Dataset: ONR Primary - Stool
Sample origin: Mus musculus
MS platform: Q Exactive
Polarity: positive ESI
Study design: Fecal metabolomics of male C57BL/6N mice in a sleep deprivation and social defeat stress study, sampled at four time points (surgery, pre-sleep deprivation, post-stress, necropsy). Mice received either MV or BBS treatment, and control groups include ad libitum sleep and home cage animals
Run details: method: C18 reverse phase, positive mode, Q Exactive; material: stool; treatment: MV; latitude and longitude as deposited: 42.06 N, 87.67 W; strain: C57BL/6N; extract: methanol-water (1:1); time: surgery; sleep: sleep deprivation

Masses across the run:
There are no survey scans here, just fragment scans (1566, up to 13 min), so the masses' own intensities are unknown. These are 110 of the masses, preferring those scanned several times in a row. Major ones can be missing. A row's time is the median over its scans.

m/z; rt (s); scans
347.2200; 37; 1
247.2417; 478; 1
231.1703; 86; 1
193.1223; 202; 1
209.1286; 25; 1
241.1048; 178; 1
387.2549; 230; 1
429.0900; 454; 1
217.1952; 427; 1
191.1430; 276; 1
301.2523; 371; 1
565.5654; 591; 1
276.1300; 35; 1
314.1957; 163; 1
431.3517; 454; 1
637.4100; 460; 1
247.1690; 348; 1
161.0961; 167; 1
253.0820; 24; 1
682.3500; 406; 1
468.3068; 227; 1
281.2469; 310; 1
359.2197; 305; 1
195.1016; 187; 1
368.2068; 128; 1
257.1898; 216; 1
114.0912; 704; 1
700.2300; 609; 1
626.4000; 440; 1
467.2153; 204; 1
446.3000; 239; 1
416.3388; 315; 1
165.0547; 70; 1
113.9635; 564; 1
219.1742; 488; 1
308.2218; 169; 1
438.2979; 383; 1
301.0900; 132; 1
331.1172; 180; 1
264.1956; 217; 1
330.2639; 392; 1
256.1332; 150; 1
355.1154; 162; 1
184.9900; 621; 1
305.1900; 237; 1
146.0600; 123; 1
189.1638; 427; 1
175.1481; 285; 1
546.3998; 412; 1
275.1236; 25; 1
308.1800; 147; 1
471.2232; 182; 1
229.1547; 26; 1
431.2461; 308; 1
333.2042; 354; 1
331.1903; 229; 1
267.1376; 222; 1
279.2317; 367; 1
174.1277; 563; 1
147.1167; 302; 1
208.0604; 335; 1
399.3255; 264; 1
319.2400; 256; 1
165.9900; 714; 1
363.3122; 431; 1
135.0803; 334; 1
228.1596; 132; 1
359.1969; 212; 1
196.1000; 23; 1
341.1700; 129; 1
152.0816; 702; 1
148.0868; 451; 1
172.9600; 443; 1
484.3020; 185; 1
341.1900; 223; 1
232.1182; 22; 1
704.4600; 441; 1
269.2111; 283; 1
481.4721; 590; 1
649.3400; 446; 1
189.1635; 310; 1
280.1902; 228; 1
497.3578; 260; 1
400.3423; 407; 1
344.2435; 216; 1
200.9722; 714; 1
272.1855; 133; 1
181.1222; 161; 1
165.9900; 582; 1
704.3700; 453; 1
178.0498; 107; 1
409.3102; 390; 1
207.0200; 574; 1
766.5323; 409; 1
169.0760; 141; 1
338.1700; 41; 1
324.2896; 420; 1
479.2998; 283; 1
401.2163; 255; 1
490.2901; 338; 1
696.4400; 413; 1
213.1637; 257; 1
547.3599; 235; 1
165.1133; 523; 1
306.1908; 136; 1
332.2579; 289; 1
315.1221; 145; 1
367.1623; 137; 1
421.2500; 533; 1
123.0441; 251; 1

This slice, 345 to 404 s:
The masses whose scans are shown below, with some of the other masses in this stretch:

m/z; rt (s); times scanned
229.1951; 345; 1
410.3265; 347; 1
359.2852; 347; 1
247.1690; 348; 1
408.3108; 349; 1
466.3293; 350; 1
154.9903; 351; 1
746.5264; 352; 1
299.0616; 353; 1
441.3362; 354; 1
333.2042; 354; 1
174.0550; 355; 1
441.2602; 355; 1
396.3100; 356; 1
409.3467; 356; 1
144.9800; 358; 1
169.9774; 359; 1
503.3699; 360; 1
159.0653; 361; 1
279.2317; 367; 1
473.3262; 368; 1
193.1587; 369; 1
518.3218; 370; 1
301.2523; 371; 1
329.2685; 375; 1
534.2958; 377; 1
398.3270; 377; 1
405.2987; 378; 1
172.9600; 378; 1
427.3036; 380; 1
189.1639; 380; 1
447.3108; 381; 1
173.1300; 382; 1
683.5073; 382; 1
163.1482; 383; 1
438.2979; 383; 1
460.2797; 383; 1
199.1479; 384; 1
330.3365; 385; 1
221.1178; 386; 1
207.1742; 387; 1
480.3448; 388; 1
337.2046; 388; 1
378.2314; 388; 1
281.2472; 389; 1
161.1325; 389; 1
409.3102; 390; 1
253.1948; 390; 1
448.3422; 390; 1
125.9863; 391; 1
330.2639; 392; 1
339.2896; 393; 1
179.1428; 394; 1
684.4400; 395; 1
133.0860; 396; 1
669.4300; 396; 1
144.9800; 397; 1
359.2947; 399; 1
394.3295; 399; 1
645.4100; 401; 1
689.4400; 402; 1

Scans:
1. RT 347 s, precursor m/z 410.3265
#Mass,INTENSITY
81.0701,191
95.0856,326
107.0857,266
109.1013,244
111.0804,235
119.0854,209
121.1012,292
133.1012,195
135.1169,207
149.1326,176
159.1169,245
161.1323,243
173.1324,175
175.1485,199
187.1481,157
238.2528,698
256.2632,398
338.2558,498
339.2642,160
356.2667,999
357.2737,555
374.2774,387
Ion formula C24H44NO4+; adduct and structure open. Class: Steroids and steroid derivatives.
Peaks:
- 256.2632: C16H34NO+
- 238.2528: C16H32N+
- 187.1481: C14H19+
- 175.1485: C13H19+
- 173.1324: C13H17+
- 161.1323: C12H17+
- 159.1169: C12H15+
- 149.1326: C11H17+
- 135.1169: C10H15+
- 133.1012: C10H13+
- 121.1012: C9H13+
- 119.0854: C9H11+
- 111.0804: C7H11O+
- 109.1013: C8H13+
- 107.0857: C8H11+
- 95.0856: C7H11+
- 81.0701: C6H9+

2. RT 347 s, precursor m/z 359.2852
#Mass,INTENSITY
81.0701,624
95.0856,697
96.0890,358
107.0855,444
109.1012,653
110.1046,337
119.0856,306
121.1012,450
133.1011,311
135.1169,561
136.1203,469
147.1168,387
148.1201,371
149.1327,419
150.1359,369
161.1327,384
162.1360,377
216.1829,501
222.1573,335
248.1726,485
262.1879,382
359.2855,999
Fragments with one fitting formula: 149.1327 C11H17+, 147.1168 C11H15+, 135.1169 C10H15+, 133.1011 C10H13+, 121.1012 C9H13+, 119.0856 C9H11+, 109.1012 C8H13+, 107.0855 C8H11+, 95.0856 C7H11+, 81.0701 C6H9+.

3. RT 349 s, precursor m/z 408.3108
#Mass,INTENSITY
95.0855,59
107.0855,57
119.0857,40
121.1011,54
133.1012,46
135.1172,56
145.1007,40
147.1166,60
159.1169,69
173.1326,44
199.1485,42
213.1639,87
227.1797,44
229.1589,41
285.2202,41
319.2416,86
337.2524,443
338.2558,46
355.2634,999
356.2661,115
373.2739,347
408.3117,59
[M+NH4]+ of C24H38O4; a weak lead is 7alpha-hydroxy-3-oxo-5beta-cholan-24-oate, CC(CCC(=O)O)C1CCC2C3C(O)CC4CC(=O)CCC4(C)C3CCC12C or something close to it.
Peaks:
- 408.3117: C24H42NO4+ precursor
- 373.2739: C24H37O3+ loss of H2O + NH3
- 355.2634: C24H35O2+ loss of 2 H2O + NH3
- 337.2524: C24H33O+
- 319.2416: C24H31+
- 213.1639: C16H21+
- 199.1485: C15H19+
- 173.1326: C13H17+
- 159.1169: C12H15+
- 147.1166: C11H15+
- 135.1172: C10H15+
- 133.1012: C10H13+
- 121.1011: C9H13+
- 107.0855: C8H11+
- 95.0855: C7H11+

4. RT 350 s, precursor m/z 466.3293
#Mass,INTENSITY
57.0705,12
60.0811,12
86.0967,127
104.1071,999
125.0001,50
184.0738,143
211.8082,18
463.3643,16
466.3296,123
A weak lead: LPC O-15:1, C23H48NO6P, [M+H]+.
Peaks:
- 466.3296: C23H49NO6P+ precursor
- 184.0738: C5H15NO4P+
- 125.0001: C2H6O4P+
- 104.1071: C5H14NO+
- 86.0967: C5H12N+

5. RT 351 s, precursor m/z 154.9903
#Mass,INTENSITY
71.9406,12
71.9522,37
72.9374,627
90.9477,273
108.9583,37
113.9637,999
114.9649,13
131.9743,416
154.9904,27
Likely inorganic or metal-containing ion.

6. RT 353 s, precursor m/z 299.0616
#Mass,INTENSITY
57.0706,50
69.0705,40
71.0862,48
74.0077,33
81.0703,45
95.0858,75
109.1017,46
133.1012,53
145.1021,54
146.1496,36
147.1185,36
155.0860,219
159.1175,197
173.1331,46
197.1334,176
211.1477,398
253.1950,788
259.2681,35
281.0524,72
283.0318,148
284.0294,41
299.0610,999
Likely metal adduct ion. This scan alone may not settle the call.

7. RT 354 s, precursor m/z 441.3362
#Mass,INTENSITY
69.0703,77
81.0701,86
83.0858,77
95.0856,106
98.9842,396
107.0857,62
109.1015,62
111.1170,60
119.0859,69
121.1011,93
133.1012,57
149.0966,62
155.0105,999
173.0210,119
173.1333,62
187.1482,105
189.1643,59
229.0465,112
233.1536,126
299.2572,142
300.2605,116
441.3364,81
Ion formula C29H45O3+; adduct and structure open. This scan alone may not settle the call. Much of the strong signal is not assigned to this ion.

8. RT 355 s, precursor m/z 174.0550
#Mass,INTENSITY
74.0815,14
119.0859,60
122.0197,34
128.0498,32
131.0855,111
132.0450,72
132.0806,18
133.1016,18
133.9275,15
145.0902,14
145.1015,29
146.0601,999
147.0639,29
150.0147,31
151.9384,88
Likely formula C10H7NO2 ([M+H]+, ion C10H8NO2+).
Structure candidates, most likely first:
- 0.18 (2-oxo-2,3-dihydro-1H-indol-3-yl)acetic acid, O=C(O)CC1C(O)=Nc2ccccc21 as [M+H-H2O]+
- 0.09 N-Phenylmaleimide, O=C1C=CC(=O)N1c1ccccc1 as [M+H]+
- 0.04 2-quinolinecarboxylic acid, O=C(O)c1ccc2ccccc2n1 as [M+H]+
- 0.69 none of these
Peaks:
- 146.0601: C9H8NO+ loss of CO
- 132.0450: C8H6NO+ loss of C2H2O

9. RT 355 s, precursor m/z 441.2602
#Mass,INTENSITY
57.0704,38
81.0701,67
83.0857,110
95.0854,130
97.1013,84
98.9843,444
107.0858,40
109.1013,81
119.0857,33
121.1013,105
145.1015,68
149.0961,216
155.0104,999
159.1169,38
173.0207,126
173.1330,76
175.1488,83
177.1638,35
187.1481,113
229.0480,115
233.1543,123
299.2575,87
A weak lead: LPG O-14:1, C20H41O8P, [M+H]+.
Peaks:
- 299.2575: C18H35O3+
- 233.1543: C15H21O2+
- 229.0480: C6H14O7P+
- 187.1481: C14H19+
- 175.1488: C13H19+
- 173.1330: C13H17+
- 173.0207: C3H10O6P+
- 155.0104: C3H8O5P+
- 149.0961: C10H13O+
- 145.1015: C11H13+
- 121.1013: C9H13+
- 109.1013: C8H13+
- 107.0858: C8H11+
- 98.9843: H4O4P+
- 97.1013: C7H13+
- 95.0854: C7H11+
- 83.0857: C6H11+
- 81.0701: C6H9+

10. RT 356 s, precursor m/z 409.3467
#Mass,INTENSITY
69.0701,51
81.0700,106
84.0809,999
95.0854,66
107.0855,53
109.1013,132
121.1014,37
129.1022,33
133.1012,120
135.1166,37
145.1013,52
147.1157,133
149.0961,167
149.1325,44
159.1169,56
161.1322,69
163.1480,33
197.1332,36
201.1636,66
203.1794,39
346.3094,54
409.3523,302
Fragments with one fitting formula: 161.1322 C12H17+, 159.1169 C12H15+, 149.0961 C10H13O+, 145.1013 C11H13+, 133.1012 C10H13+, 109.1013 C8H13+, 107.0855 C8H11+, 95.0854 C7H11+, 84.0809 C5H10N+, 81.0700 C6H9+, 69.0701 C5H9+. Possible markers: 84.0809 (lysine or pipecolate immonium).

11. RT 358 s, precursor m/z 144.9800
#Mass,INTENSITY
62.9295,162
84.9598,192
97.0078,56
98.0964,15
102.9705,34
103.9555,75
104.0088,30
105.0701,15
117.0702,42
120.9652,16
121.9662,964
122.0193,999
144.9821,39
Likely inorganic or metal-containing ion.

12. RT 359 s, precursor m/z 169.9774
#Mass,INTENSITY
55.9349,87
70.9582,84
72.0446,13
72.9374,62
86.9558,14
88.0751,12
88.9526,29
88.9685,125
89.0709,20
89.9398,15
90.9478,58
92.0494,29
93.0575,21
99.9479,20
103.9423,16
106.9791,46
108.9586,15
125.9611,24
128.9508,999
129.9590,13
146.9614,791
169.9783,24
Likely inorganic or metal-containing ion.

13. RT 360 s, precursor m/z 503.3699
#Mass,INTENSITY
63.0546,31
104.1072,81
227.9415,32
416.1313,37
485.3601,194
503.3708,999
Losses from the precursor: H2O to 485.3601. Formula candidates: C26H51N2O7+, score 0.59. Top candidate: [M+H]+ of C26H50N2O7. Assuming C26H51N2O7+: assigned ions: 485.3601 C26H49N2O6+, 104.1072 C5H14NO+.

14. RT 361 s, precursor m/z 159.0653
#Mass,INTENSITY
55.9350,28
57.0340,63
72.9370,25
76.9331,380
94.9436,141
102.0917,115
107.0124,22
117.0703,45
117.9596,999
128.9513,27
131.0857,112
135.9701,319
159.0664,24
Likely inorganic or metal-containing ion. This scan alone may not settle the call.

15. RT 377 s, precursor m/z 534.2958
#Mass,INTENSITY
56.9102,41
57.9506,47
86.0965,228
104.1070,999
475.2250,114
Likely the lipid LPC 16:0 (C24H50NO7P, [M+K]+).
Peaks:
- 104.1070: C5H14NO+
- 86.0965: C5H12N+

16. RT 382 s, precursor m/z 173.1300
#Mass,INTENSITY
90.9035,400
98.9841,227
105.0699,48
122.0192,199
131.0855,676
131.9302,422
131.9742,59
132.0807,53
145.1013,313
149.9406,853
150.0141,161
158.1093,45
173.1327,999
Unknown.

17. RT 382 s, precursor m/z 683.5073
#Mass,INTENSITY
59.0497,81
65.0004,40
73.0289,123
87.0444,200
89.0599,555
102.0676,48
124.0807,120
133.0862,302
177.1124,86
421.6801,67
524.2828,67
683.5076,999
Formula candidates: C37H72NaO9+, score 0.60; C39H71O9+, score 0.40. Top candidate: [M+Na]+ of C37H72O9. Assuming C37H72NaO9+: fragment formulas: 87.0444 C4H7O2+, 73.0289 C3H5O2+, 65.0004 C2H2NaO+, 59.0497 C3H7O+.

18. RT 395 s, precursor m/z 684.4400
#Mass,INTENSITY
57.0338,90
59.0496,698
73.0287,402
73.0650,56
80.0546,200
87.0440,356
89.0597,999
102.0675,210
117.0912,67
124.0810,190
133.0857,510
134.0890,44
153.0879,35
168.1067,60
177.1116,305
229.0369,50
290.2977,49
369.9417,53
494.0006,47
Fragments with one fitting formula: 117.0912 C6H13O2+, 89.0597 C4H9O2+, 87.0440 C4H7O2+, 73.0650 C4H9O+, 73.0287 C3H5O2+, 59.0496 C3H7O+, 57.0338 C3H5O+. Possible markers: 89.0597 (polyethylene glycol unit).

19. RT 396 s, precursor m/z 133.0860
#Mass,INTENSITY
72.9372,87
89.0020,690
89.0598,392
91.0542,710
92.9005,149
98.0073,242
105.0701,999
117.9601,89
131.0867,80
Ion formula C6H13O3+; adduct and structure open. May be an in-source fragment. Much of the strong signal is not assigned to this ion.

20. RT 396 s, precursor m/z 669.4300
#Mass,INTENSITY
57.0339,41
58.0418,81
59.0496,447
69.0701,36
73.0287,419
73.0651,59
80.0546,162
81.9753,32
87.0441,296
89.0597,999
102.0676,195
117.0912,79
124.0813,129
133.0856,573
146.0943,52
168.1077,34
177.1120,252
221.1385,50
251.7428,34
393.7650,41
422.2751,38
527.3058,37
Fragments with one fitting formula: 117.0912 C6H13O2+, 89.0597 C4H9O2+, 87.0441 C4H7O2+, 73.0651 C4H9O+, 73.0287 C3H5O2+, 59.0496 C3H7O+. Possible markers: 89.0597 (polyethylene glycol unit).

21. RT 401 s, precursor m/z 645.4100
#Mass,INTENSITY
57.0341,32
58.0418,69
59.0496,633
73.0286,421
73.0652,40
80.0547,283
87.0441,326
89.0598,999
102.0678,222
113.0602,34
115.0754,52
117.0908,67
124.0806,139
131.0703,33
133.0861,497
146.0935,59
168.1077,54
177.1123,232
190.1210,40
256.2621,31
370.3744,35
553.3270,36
Fragments with one fitting formula: 133.0861 C6H13O3+, 117.0908 C6H13O2+, 115.0754 C6H11O2+, 89.0598 C4H9O2+, 87.0441 C4H7O2+, 73.0286 C3H5O2+, 59.0496 C3H7O+. Possible markers: 133.0861 (polyethylene glycol unit), 89.0598 (polyethylene glycol unit). Formula candidates: C36H57N2O8+, score 0.22.

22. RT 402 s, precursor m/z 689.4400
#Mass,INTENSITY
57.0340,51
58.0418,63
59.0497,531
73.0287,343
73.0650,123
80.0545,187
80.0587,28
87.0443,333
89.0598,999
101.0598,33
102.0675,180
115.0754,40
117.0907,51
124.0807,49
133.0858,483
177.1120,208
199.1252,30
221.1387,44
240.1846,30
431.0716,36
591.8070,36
Fragments with one fitting formula: 133.0858 C6H13O3+, 89.0598 C4H9O2+, 87.0443 C4H7O2+, 73.0650 C4H9O+, 73.0287 C3H5O2+, 59.0497 C3H7O+, 57.0340 C3H5O+. Possible markers: 133.0858 (polyethylene glycol unit), 89.0598 (polyethylene glycol unit).

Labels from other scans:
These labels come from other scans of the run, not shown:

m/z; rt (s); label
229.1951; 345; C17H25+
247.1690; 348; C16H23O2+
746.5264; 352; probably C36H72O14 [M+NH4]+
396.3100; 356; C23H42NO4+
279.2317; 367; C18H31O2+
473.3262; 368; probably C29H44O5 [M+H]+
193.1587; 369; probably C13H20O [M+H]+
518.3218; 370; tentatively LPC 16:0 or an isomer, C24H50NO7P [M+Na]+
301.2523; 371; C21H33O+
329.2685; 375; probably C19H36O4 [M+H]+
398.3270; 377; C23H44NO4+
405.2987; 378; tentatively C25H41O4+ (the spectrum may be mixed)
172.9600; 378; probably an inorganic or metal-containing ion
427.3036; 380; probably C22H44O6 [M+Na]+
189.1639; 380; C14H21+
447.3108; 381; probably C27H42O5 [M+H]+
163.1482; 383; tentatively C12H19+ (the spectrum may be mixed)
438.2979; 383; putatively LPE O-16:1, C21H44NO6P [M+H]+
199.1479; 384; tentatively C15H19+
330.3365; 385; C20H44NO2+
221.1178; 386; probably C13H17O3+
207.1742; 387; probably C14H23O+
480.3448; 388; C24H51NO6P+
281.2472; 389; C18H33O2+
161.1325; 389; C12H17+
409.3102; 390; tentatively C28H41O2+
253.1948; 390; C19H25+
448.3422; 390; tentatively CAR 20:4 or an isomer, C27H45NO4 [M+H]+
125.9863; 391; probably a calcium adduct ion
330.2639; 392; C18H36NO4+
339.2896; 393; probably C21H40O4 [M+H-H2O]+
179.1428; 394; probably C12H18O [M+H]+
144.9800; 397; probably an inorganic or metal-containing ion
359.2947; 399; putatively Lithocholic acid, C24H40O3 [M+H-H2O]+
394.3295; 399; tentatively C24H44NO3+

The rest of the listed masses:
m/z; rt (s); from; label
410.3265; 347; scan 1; C24H44NO4+
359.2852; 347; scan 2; unlabelled
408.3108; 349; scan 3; tentatively 7alpha-hydroxy-3-oxo-5beta-cholan-24-oate or an isomer, C24H38O4 [M+NH4]+
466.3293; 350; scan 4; tentatively LPC O-15:1, C23H48NO6P [M+H]+
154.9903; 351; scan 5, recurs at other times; probably an inorganic or metal-containing ion (perhaps background, or a peak's tail)
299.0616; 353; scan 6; probably a metal adduct ion
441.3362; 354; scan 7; probably C29H45O3+ (the spectrum may be mixed)
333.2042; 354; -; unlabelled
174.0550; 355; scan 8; probably C10H7NO2 [M+H]+
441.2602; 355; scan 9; tentatively LPG O-14:1, C20H41O8P [M+H]+
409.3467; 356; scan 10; unlabelled
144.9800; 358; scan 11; probably an inorganic or metal-containing ion
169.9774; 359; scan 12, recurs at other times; probably an inorganic or metal-containing ion (perhaps background, or a peak's tail)
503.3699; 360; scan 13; unlabelled
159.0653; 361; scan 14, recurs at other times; probably an inorganic or metal-containing ion (perhaps background, or a peak's tail)
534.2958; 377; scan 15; likely LPC 16:0, C24H50NO7P [M+K]+
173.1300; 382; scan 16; unlabelled
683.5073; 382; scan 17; unlabelled
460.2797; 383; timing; probably [M+Na]+ of the molecule that gives 438.2979 (putatively LPE O-16:1)
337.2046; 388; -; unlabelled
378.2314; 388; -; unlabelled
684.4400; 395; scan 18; unlabelled
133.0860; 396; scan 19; probably C6H13O3+ (the spectrum may be mixed)
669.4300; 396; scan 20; unlabelled
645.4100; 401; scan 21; unlabelled
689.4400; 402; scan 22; unlabelled

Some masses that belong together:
- At 383 s, 2 masses probably come from one molecule, putatively LPE O-16:1 (C21H44NO6P): 438.2979 [M+H]+ and 460.2797 [M+Na]+.